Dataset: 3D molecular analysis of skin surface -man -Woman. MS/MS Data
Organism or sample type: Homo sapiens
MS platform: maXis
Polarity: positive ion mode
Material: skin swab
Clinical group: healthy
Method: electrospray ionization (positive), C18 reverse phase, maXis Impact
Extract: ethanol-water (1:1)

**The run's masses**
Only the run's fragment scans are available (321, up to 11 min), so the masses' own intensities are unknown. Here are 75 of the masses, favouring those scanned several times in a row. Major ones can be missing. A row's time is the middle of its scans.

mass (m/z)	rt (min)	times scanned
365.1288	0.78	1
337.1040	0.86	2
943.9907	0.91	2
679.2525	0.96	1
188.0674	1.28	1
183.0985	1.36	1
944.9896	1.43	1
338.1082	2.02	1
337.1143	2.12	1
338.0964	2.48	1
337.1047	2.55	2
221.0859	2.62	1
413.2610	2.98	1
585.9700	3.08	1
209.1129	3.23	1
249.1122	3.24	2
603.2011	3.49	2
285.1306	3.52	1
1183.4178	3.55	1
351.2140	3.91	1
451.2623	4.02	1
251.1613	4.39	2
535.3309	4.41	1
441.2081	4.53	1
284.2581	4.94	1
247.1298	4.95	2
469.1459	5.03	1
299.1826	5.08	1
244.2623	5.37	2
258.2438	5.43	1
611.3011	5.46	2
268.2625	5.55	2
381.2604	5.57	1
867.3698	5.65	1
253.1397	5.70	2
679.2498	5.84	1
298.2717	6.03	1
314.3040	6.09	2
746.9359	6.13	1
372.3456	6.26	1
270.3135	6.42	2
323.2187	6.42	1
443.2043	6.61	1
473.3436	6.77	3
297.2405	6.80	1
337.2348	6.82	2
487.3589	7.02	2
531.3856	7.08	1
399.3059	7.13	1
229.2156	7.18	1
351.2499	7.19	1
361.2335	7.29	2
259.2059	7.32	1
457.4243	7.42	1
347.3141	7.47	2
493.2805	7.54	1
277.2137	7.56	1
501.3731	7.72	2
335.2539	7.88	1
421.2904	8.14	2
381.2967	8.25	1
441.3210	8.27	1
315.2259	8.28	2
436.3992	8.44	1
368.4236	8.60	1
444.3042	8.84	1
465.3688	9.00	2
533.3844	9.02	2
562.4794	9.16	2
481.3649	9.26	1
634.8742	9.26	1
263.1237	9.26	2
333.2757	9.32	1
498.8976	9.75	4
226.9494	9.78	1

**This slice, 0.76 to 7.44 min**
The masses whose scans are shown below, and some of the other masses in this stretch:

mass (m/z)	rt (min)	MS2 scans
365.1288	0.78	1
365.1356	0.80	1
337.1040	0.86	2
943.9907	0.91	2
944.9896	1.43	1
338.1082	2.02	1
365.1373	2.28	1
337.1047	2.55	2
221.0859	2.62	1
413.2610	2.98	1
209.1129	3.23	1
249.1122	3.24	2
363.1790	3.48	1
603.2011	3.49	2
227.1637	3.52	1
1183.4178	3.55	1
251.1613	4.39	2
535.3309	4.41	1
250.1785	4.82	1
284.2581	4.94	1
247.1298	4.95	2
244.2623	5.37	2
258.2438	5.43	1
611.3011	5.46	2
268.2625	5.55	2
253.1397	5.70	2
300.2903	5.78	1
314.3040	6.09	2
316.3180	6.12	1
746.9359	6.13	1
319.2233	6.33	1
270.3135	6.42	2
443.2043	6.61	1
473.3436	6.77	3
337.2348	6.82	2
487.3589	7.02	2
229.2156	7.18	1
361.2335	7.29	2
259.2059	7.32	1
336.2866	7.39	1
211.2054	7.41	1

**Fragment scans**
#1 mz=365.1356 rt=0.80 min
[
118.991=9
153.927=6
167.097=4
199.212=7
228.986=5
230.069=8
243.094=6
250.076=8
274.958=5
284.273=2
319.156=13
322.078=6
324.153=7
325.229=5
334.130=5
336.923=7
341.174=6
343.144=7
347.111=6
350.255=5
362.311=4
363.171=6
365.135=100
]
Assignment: The ion is C20H22NaO5+. This ion alone may not settle the call.

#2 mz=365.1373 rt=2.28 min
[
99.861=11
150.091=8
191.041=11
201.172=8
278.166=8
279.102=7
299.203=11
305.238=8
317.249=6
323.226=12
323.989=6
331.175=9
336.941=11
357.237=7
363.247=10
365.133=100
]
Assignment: Best ion formula, uncertain: C20H22NaO5+. This ion alone may not settle the call.

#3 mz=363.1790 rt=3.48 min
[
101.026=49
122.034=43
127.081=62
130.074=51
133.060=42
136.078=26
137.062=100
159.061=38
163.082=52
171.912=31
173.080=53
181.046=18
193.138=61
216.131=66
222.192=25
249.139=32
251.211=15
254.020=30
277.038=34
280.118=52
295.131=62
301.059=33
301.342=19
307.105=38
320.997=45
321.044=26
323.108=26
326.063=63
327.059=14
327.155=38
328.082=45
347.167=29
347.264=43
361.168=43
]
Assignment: Best ion formula, uncertain: C20H27O6+. A better scan would help confirm this. Some main peaks are unassigned, so the spectrum may be mixed.

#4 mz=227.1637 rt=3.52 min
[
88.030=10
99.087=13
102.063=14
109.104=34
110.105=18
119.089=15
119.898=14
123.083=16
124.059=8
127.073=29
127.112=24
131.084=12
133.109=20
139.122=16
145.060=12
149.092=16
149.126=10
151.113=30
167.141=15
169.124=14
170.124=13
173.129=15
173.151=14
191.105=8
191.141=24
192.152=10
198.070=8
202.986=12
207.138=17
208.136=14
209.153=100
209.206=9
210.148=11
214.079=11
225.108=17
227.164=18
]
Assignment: The ion is C13H23O3+. Some main peaks are unassigned, so the spectrum may be mixed.

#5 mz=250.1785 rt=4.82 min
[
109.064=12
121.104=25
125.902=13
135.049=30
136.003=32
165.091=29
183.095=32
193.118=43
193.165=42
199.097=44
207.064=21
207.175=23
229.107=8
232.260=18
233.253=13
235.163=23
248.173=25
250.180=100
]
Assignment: Best ion formula, uncertain: C13H25NNaO2+. This ion alone may not settle the call. Some main peaks are unassigned, so the spectrum may be mixed.

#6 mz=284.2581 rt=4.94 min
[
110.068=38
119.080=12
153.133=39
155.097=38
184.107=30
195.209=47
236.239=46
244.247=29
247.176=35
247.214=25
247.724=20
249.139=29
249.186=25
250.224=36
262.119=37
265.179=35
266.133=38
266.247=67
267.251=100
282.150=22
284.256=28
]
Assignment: Best ion formula, uncertain: C17H34NO2+. Some main peaks are unassigned, so the spectrum may be mixed.

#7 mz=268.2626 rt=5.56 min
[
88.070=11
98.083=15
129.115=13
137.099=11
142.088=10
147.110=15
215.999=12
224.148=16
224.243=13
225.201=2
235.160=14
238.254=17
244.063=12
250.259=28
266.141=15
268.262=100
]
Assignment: Best ion formula, uncertain: C17H34NO+. This ion alone may not settle the call.

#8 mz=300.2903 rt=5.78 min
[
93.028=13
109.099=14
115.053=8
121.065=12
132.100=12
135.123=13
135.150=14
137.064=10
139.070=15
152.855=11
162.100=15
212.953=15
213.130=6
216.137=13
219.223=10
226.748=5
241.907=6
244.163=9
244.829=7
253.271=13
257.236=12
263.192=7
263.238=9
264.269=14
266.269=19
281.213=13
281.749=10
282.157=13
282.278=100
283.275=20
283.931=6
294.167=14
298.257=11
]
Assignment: The ion is C18H38NO2+. Some main peaks are unassigned, so the spectrum may be mixed.

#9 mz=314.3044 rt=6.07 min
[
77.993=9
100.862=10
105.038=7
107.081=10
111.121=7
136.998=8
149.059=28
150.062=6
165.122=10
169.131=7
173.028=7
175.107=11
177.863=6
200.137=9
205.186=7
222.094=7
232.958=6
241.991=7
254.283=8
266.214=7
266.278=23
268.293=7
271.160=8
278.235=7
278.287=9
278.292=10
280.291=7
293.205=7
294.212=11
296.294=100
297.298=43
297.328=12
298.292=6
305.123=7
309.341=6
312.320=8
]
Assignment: Best ion formula, uncertain: C19H40NO2+.

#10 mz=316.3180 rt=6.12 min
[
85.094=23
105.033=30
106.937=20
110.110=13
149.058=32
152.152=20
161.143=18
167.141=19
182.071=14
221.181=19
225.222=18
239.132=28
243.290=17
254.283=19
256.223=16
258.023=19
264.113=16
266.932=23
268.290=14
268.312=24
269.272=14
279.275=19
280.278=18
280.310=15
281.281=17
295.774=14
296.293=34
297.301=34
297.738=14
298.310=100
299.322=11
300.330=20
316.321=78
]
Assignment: Best ion formula, uncertain: C19H42NO2+. A better scan would help confirm this.

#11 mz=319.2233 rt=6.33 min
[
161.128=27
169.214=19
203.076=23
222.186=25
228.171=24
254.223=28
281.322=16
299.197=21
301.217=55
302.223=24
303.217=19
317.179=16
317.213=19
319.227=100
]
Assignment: Best ion formula, uncertain: C18H32NaO3+. This ion alone may not settle the call.

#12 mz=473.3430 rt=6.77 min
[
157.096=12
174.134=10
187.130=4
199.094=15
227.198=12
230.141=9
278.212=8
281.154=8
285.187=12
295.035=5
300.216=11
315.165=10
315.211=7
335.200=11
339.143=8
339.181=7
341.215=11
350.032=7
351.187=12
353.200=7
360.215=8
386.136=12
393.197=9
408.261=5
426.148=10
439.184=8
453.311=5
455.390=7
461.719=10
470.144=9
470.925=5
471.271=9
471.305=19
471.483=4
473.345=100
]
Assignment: Best ion formula, uncertain: C24H50NaO7+. This ion alone may not settle the call.

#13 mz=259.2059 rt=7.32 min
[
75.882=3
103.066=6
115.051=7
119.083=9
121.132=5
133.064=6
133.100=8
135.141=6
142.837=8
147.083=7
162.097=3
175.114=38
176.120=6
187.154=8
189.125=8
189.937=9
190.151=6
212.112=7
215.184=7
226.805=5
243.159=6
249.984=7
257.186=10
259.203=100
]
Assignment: Best ion formula, uncertain: C18H27O+.

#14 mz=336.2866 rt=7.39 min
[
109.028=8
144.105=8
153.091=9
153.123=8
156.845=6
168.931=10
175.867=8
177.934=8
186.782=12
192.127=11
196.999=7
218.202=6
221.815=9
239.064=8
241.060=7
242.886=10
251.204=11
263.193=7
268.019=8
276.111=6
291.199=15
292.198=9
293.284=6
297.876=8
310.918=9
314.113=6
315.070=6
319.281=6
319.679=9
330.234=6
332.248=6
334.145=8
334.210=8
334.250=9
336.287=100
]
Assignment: Best ion formula, uncertain: C19H39NNaO2+. This ion alone may not settle the call.

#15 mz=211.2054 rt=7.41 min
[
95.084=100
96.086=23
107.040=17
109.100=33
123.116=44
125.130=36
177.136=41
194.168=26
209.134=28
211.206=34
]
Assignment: Best ion formula, uncertain: C14H27O+. Some main peaks are unassigned, so the spectrum may be mixed.

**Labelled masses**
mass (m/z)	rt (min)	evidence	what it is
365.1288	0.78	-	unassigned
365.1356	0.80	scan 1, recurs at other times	probably C20H22NaO5+ (perhaps background, or a peak's tail)
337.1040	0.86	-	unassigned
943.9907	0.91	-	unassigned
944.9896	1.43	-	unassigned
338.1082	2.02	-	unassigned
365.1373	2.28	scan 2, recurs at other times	tentatively C20H22NaO5+ (perhaps background, or a peak's tail)
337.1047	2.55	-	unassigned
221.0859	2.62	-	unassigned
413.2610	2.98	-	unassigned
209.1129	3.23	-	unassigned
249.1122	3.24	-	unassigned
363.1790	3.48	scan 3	tentatively C20H27O6+ (the spectrum may be mixed)
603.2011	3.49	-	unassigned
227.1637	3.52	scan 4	probably C13H23O3+ (the spectrum may be mixed)
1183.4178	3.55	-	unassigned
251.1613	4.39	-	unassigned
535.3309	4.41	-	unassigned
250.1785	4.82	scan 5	tentatively C13H25NNaO2+ (the spectrum may be mixed)
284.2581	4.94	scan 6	tentatively C17H34NO2+ (the spectrum may be mixed)
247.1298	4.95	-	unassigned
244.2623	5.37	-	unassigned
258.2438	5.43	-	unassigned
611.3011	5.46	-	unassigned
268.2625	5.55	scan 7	tentatively C17H34NO+
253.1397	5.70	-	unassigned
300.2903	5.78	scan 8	probably C18H38NO2+ (the spectrum may be mixed)
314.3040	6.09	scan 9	tentatively C19H40NO2+
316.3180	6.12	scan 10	tentatively C19H42NO2+
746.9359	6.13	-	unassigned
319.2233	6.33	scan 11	tentatively C18H32NaO3+
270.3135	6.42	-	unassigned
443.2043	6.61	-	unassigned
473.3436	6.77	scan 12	tentatively C24H50NaO7+
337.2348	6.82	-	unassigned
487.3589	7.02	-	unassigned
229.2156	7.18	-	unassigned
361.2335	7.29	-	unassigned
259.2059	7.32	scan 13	tentatively C18H27O+
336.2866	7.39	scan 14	tentatively C19H39NNaO2+
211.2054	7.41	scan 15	tentatively C14H27O+ (the spectrum may be mixed)